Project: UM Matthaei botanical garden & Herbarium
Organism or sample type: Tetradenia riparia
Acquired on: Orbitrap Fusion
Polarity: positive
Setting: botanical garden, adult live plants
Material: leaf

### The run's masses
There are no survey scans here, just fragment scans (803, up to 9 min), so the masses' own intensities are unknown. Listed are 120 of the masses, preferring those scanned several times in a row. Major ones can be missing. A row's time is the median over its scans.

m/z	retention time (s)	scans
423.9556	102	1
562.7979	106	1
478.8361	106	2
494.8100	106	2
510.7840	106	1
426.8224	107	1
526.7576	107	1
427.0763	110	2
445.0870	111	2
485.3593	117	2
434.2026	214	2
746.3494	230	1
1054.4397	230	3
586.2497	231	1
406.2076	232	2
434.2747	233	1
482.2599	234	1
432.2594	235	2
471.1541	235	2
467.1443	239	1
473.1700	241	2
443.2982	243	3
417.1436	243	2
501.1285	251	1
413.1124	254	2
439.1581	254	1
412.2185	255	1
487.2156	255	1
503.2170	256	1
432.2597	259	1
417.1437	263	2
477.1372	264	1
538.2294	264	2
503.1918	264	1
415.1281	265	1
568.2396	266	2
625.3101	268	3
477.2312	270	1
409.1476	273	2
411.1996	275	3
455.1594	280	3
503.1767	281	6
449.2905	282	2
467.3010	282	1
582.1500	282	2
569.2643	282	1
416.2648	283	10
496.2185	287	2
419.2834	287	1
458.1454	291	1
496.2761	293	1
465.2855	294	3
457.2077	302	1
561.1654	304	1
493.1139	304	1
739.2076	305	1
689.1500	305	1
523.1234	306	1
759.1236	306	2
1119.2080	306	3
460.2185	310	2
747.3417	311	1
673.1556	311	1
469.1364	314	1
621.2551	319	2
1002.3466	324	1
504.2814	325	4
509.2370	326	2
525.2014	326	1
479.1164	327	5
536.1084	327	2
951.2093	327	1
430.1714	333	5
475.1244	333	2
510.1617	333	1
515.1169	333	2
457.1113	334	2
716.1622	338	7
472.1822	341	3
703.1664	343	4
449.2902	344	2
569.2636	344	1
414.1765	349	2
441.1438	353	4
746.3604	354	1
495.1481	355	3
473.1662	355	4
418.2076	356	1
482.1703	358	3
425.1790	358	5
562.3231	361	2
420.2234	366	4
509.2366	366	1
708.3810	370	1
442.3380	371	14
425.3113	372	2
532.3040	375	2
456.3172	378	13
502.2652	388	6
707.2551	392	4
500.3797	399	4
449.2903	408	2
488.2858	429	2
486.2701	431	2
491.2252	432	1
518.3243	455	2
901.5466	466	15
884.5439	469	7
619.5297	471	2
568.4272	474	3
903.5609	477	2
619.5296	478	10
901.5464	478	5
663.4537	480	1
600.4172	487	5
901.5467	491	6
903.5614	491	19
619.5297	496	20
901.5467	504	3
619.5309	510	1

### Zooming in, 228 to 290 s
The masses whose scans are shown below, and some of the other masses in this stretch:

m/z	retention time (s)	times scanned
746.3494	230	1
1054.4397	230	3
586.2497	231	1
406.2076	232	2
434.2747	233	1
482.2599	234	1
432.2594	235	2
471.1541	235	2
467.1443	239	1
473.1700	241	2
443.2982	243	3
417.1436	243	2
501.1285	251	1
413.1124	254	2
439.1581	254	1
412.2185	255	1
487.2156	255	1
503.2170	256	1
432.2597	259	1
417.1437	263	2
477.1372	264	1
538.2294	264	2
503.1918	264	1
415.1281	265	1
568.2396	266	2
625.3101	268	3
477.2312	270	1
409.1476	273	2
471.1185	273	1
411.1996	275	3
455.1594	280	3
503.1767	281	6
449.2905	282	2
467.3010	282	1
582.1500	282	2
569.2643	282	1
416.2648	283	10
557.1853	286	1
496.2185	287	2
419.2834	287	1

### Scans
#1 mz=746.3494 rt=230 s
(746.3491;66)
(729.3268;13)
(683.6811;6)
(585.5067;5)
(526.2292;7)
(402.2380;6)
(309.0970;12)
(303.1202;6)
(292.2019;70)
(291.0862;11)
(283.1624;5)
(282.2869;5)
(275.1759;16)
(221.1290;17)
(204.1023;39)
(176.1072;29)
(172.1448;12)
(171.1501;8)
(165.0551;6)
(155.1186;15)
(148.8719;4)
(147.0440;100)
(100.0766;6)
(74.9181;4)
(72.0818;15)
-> Ion C37H52N3O13+, likely [M+H]+ of C37H51N3O13; structure open.
Annotated peaks: 746.3491: C37H52N3O13+ precursor | 729.3268: C37H49N2O13+ | 526.2292: C25H36NO11+ | 402.2380: C22H32N3O4+ | 309.0970: C15H17O7+ | 303.1202: C12H19N2O7+ | 292.2019: C16H26N3O2+ | 291.0862: C15H15O6+ | 275.1759: C16H23N2O2+ | 221.1290: C12H17N2O2+ | 204.1023: C12H14NO2+ | 176.1072: C11H14NO+ | 172.1448: C8H18N3O+ | 171.1501: C9H19N2O+ | 165.0551: C9H9O3+ | 155.1186: C8H15N2O+ | 147.0440: C9H7O2+ | 100.0766: C5H10NO+ | 72.0818: C4H10N+

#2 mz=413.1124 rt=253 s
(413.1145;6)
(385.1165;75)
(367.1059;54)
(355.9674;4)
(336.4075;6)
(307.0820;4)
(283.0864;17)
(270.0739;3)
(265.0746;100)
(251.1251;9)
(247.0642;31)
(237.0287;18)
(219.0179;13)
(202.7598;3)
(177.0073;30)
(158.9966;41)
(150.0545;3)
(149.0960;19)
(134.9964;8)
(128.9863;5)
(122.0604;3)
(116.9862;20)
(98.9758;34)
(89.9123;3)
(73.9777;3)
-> Mass differences fit CO to 385.1165, CH2O2 to 367.1059. Formula candidates: C16H21N4O7S+ 0.42.

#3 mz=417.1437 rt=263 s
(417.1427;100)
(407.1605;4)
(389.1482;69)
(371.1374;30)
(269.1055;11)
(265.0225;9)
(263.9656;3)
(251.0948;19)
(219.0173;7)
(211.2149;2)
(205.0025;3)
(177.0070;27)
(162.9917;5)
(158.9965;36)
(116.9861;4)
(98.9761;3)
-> Mass differences fit CO to 389.1482, CH2O2 to 371.1374. Formula candidates: C16H25N4O7S+ 0.21.

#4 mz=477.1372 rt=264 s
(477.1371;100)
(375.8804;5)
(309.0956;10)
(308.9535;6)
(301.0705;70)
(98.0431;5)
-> Formula candidates: C21H26NaO11+ 0.17.

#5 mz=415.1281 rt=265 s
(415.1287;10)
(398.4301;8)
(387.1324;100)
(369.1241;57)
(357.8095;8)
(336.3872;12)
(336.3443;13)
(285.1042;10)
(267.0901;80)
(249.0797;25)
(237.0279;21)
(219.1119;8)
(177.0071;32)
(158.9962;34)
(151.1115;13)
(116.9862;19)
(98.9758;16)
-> Mass differences fit CO to 387.1324, CH2O2 to 369.1241. Formula candidates: C16H23N4O7S+ 0.42.

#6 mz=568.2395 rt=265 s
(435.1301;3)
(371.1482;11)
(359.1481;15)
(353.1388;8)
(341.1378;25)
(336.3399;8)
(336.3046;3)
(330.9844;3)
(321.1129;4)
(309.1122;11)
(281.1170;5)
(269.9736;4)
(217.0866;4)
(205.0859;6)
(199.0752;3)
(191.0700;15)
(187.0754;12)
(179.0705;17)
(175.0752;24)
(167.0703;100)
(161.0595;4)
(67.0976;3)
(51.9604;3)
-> Tentatively Scorzonoside, COc1cc(C2Oc3c(OC)cc(C=CCO)cc3C2CO)cc(OC)c1OC1OC(CO)C(O)C(O)C1O or a related isomer (C27H34O12, [M+NH4]+). Class: 2-arylbenzofuran flavonoids.
Annotated peaks: 371.1482: C21H23O6+ | 359.1481: C20H23O6+ | 341.1378: C20H21O5+ | 309.1122: C19H17O4+ | 281.1170: C18H17O3+ | 217.0866: C13H13O3+ | 205.0859: C12H13O3+ | 191.0700: C11H11O3+ | 187.0754: C12H11O2+ | 179.0705: C10H11O3+ | 175.0752: C11H11O2+ | 167.0703: C9H11O3+
Ranked candidates for C27H34O12 [M+NH4]+: Scorzonoside, COc1cc(C2Oc3c(OC)cc(C=CCO)cc3C2CO)cc(OC)c1OC1OC(CO)C(O)C(O)C1O: 0.13 | COc1cc(C2Oc3c(OC)cc(C=CCO)cc3C2COC2OC(CO)C(O)C(O)C2O)cc(OC)c1O: 0.04 | not listed: 0.83

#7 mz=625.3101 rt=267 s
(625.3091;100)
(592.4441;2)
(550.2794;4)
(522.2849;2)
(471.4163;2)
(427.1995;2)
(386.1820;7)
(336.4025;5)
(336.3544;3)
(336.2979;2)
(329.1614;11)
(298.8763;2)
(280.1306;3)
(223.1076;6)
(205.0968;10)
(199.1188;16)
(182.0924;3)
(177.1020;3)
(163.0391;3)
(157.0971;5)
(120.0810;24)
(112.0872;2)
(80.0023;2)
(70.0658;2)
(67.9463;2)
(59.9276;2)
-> Best ion formula, uncertain: C30H41N8O7+.
Annotated peaks: 625.3091: C30H41N8O7+ precursor | 550.2794: C28H36N7O5+ | 522.2849: C27H36N7O4+ | 386.1820: C19H24N5O4+ | 223.1076: C11H15N2O3+ | 205.0968: C11H13N2O2+ | 199.1188: C8H15N4O2+ | 182.0924: C8H12N3O2+ | 177.1020: C10H13N2O+ | 163.0391: C9H7O3+ | 157.0971: C7H13N2O2+ | 120.0810: C8H10N+ | 112.0872: C5H10N3+ | 70.0658: C4H8N+

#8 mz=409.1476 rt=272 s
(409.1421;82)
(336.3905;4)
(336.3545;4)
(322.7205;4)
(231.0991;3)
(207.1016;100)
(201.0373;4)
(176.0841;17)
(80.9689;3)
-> Formula candidates: C18H26NaO9+ 0.30.

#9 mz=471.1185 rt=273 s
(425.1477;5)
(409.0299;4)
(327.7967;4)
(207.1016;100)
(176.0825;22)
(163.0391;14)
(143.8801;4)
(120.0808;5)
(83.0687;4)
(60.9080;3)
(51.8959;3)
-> Small ions: 120.0808 C8H10N+. Formula candidates: C26H19N2O7+ 0.24.

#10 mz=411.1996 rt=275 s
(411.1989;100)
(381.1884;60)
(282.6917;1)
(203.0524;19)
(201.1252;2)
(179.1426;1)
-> Ion C19H32NaO8+, likely [M+Na]+ of C19H32O8; structure open.
Annotated peaks: 411.1989: C19H32NaO8+ precursor | 381.1884: C18H30NaO7+ | 203.0524: C6H12NaO6+

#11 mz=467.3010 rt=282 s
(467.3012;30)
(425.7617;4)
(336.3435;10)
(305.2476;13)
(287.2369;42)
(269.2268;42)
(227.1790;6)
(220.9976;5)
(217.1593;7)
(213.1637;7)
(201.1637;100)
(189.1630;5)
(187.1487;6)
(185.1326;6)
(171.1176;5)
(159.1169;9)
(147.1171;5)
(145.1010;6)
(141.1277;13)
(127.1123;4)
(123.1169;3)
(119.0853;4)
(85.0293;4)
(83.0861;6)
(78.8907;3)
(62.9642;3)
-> Best ion formula, uncertain: C26H43O7+.
Annotated peaks: 467.3012: C26H43O7+ precursor | 305.2476: C20H33O2+ | 287.2369: C20H31O+ | 269.2268: C20H29+ | 227.1790: C17H23+ | 217.1593: C15H21O+ | 213.1637: C16H21+ | 201.1637: C15H21+ | 189.1630: C14H21+ | 187.1487: C14H19+ | 185.1326: C14H17+ | 171.1176: C13H15+ | 159.1169: C12H15+ | 147.1171: C11H15+ | 145.1010: C11H13+ | 141.1277: C9H17O+ | 119.0853: C9H11+ | 85.0293: C4H5O2+ | 83.0861: C6H11+

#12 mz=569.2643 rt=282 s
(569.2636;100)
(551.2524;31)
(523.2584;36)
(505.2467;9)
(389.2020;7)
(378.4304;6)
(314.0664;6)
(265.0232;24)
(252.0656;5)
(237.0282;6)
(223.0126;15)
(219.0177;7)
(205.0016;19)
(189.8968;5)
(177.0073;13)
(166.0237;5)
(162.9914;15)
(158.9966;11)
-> Best ion formula, uncertain: C34H37N2O6+.
Annotated peaks: 569.2636: C34H37N2O6+ precursor | 551.2524: C34H35N2O5+ | 523.2584: C33H35N2O4+ | 389.2020: C28H25N2+ | 314.0664: C16H12NO6+ | 252.0656: C15H10NO3+ | 237.0282: C10H7NO6+•
Ranked candidates for C34H36N2O6 [M+H]+: Pseudomorphine, CN1CCC23c4c5cc(-c6cc7c8c(c6O)OC6C(O)C=CC9C(C7)N(C)CCC896)c(O)c4OC2C(O)C=CC3C1C5: 0.34 | not listed: 0.66

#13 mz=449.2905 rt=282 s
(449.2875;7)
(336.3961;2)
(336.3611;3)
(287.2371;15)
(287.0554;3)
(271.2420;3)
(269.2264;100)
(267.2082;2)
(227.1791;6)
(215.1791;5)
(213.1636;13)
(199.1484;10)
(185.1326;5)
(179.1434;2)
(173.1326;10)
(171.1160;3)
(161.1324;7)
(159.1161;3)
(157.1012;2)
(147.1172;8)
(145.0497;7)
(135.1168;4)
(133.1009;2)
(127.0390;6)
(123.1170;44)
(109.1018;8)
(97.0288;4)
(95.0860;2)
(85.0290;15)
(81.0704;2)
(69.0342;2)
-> Ion formula C26H41O6+; adduct and structure open. Class: Prenol lipids.
Annotated peaks: 449.2875: C26H41O6+ precursor | 287.2371: C20H31O+ | 269.2264: C20H29+ | 227.1791: C17H23+ | 215.1791: C16H23+ | 213.1636: C16H21+ | 199.1484: C15H19+ | 185.1326: C14H17+ | 173.1326: C13H17+ | 161.1324: C12H17+ | 147.1172: C11H15+ | 145.0497: C6H9O4+ | 135.1168: C10H15+ | 127.0390: C6H7O3+ | 123.1170: C9H15+ | 109.1018: C8H13+ | 85.0290: C4H5O2+

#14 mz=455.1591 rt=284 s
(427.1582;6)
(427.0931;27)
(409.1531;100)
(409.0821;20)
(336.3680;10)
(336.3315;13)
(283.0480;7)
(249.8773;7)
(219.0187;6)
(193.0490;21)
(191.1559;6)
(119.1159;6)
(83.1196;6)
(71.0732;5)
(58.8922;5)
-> Mass differences fit CH2O2 to 409.1531. Formula candidates: C27H23N2O5+ 0.38.

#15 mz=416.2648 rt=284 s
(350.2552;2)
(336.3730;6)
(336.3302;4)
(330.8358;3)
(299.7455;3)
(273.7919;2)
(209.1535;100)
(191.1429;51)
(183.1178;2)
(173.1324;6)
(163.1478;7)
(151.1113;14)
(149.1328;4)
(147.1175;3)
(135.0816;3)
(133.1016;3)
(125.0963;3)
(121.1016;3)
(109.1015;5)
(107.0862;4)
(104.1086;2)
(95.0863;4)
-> Ion C21H38NO7+, likely [M+NH4]+ of C21H34O7; structure open.
Annotated peaks: 209.1535: C13H21O2+ | 191.1429: C13H19O+ | 173.1324: C13H17+ | 163.1478: C12H19+ | 151.1113: C10H15O+ | 149.1328: C11H17+ | 109.1015: C8H13+ | 107.0862: C8H11+

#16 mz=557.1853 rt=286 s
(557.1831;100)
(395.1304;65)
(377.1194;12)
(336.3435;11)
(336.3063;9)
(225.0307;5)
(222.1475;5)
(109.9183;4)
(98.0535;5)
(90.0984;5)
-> Best ion formula, uncertain: C23H34NaO14+.
Annotated peaks: 557.1831: C23H34NaO14+ precursor | 395.1304: C17H24NaO9+ | 377.1194: C17H22NaO8+

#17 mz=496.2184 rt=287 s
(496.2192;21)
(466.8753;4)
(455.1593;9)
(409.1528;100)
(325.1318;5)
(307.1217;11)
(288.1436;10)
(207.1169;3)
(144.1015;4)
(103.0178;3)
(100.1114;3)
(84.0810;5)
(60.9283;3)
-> Ion C24H34NO10+, likely [M+H]+ of C24H33NO10; structure open. A better scan would help confirm this.
Annotated peaks: 496.2192: C24H34NO10+ precursor | 409.1528: C23H23NO6+• | 288.1436: C13H22NO6+ | 144.1015: C7H14NO2+ | 84.0810: C5H10N+

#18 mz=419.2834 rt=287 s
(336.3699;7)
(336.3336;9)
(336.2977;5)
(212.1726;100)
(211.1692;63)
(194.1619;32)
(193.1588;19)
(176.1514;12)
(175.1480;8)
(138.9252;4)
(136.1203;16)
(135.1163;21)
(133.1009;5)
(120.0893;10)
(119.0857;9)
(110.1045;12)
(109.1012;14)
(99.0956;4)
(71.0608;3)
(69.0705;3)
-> Best ion formula, uncertain: C21H40NO7+. What was isolated is the M+1 isotope of that ion.

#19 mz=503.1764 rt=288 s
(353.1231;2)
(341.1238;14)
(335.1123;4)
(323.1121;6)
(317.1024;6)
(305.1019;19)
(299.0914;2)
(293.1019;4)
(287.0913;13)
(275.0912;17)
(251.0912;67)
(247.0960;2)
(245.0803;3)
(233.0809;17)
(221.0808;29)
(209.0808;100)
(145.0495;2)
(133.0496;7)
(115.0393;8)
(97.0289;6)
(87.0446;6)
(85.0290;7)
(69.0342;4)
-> Ion C22H31O13+, likely [M+H]+ of C22H30O13; structure open.
Annotated peaks: 341.1238: C16H21O8+ | 323.1121: C16H19O7+ | 305.1019: C16H17O6+ | 275.0912: C15H15O5+ | 251.0912: C13H15O5+ | 233.0809: C13H13O4+ | 221.0808: C12H13O4+ | 209.0808: C11H13O4+ | 133.0496: C5H9O4+ | 115.0393: C5H7O3+ | 97.0289: C5H5O2+ | 87.0446: C4H7O2+ | 85.0290: C4H5O2+
Ranked candidates for C22H30O13 [M+H]+: CC1(C)CC(=O)c2c(O)cc(OC3OC(COC4OCC(O)(CO)C4O)C(O)C(O)C3O)cc2O1 (in silico): 0.12 | not listed: 0.88

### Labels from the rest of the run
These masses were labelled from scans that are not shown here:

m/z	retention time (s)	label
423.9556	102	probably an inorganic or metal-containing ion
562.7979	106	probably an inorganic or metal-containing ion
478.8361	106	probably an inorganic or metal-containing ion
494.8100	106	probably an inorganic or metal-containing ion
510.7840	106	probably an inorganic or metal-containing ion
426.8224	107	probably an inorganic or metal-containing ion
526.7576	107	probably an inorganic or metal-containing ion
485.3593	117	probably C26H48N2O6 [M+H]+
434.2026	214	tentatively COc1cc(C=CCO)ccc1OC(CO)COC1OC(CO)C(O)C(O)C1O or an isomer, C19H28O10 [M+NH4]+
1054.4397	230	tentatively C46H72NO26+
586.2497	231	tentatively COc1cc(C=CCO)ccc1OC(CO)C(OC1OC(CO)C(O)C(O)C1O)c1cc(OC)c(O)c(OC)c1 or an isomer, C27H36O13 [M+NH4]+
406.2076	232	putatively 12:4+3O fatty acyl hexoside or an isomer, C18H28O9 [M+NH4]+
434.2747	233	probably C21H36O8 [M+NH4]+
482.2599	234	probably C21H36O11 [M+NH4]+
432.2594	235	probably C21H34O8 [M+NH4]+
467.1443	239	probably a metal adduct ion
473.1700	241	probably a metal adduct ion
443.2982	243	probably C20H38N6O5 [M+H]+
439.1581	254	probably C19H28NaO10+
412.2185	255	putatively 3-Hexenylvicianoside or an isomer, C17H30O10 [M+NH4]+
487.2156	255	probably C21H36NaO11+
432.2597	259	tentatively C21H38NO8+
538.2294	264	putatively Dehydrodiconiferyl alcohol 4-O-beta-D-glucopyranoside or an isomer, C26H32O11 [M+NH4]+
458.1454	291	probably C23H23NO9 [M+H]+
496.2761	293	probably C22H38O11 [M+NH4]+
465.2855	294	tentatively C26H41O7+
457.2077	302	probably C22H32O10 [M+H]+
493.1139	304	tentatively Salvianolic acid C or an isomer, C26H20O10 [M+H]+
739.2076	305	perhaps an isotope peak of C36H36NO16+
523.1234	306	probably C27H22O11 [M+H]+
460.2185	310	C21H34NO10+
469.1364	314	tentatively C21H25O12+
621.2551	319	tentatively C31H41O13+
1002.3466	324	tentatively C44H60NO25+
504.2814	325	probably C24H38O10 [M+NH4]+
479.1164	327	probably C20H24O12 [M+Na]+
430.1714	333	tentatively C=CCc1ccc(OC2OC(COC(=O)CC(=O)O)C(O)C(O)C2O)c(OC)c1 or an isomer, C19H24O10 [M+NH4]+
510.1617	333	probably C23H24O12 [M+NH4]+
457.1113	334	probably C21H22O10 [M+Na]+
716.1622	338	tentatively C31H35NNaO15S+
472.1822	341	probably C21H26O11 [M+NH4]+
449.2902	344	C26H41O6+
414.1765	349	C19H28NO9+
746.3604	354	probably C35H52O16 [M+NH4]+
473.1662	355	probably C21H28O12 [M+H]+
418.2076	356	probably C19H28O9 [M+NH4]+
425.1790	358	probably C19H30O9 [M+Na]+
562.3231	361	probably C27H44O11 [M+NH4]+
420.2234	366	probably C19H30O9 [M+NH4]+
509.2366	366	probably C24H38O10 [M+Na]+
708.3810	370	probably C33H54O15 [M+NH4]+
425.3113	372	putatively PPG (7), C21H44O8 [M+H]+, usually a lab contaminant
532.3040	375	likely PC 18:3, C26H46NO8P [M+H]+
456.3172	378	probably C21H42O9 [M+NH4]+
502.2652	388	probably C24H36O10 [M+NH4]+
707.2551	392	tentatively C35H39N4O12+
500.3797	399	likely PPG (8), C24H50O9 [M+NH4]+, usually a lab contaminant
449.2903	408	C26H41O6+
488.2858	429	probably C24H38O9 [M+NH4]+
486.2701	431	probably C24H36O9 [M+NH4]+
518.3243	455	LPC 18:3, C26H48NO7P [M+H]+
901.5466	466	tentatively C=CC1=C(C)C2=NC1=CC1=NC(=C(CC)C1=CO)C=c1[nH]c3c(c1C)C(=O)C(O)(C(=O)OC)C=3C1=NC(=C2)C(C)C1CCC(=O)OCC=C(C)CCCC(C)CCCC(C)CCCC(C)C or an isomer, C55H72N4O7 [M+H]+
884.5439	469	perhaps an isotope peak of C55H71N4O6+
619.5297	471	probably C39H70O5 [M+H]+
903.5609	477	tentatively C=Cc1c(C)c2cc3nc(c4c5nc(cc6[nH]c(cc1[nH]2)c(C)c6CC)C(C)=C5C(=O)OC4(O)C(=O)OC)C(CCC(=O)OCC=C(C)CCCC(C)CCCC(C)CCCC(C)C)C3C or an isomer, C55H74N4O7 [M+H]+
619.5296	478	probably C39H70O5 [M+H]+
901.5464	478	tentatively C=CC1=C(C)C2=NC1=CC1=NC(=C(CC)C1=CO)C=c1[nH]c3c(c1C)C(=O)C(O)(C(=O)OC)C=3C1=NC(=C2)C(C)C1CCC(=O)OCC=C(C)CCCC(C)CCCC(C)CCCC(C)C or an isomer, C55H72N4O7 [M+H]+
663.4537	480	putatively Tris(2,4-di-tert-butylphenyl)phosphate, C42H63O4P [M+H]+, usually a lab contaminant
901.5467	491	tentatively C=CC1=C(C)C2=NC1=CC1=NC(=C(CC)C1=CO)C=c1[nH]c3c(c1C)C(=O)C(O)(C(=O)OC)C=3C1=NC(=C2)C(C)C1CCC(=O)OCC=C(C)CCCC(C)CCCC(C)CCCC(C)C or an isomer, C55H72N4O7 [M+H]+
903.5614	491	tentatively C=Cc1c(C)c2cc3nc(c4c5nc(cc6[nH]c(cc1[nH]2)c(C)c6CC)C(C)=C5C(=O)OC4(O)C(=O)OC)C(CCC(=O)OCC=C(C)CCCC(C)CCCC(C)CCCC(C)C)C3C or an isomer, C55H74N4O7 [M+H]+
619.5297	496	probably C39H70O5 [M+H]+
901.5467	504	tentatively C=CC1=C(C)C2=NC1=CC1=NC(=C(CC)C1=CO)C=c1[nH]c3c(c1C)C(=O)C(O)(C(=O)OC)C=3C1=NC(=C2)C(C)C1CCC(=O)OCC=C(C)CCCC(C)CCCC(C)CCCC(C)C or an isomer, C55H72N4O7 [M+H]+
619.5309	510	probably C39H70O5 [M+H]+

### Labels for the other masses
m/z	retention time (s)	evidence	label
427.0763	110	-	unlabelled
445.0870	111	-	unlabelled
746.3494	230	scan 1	probably C37H51N3O13 [M+H]+
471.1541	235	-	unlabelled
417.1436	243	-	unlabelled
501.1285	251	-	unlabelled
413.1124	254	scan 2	unlabelled
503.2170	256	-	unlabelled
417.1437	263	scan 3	unlabelled
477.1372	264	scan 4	unlabelled
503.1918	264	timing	probably [M+H-H2O]+ of the molecule that gives 538.2294 (C26H32O11)
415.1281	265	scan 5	unlabelled
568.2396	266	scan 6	tentatively Scorzonoside or an isomer, C27H34O12 [M+NH4]+
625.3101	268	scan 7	tentatively C30H41N8O7+
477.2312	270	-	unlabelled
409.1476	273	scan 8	unlabelled
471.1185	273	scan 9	unlabelled
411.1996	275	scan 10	probably C19H32O8 [M+Na]+
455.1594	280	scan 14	unlabelled
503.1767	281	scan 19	probably C22H30O13 [M+H]+
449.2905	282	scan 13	C26H41O6+
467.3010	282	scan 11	tentatively C26H43O7+
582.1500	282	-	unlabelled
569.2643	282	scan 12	tentatively C34H37N2O6+
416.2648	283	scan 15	probably C21H34O7 [M+NH4]+
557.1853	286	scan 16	tentatively C23H34NaO14+
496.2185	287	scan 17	probably C24H33NO10 [M+H]+
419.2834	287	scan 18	perhaps an isotope peak of C21H40NO7+
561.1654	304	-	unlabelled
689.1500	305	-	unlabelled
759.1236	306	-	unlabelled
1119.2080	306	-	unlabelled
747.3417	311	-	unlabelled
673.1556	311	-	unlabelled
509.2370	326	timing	probably [M+Na]+ of the molecule that gives 504.2814 (C24H38O10)
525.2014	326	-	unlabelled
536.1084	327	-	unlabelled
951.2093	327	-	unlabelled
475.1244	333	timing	probably [M+H-H2O]+ of the molecule that gives 510.1617 (C23H24O12)
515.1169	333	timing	probably [M+Na]+ of the molecule that gives 510.1617 (C23H24O12)
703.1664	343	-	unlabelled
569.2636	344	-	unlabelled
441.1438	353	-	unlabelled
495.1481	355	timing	probably [M+Na]+ of the molecule that gives 473.1662 (C21H28O12)
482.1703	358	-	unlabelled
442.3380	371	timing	probably [M+NH4]+ of the molecule that gives 425.3113 (putatively PPG (7)), usually a lab contaminant
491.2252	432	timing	probably [M+Na]+ of the molecule that gives 486.2701 (C24H36O9)
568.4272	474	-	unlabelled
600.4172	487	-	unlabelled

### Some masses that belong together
- At 264 s, 2 masses probably come from one molecule, putatively Dehydrodiconiferyl alcohol 4-O-beta-D-glucopyranoside or an isomer (C26H32O11): 538.2294 [M+NH4]+ and 503.1918 [M+H-H2O]+.
- At 325 s, 2 masses probably come from one molecule, C24H38O10: 504.2814 [M+NH4]+ and 509.2370 [M+Na]+.
- At 333 s, 3 masses probably come from one molecule, C23H24O12: 510.1617 [M+NH4]+, 515.1169 [M+Na]+ and 475.1244 [M+H-H2O]+.
- At 355 s, 2 masses probably come from one molecule, C21H28O12: 473.1662 [M+H]+ and 495.1481 [M+Na]+.
- At 372 s, 2 masses probably come from one molecule, putatively PPG (7) (C21H44O8), usually a lab contaminant: 425.3113 [M+H]+ and 442.3380 [M+NH4]+.
- At 431 s, 2 masses probably come from one molecule, C24H36O9: 486.2701 [M+NH4]+ and 491.2252 [M+Na]+.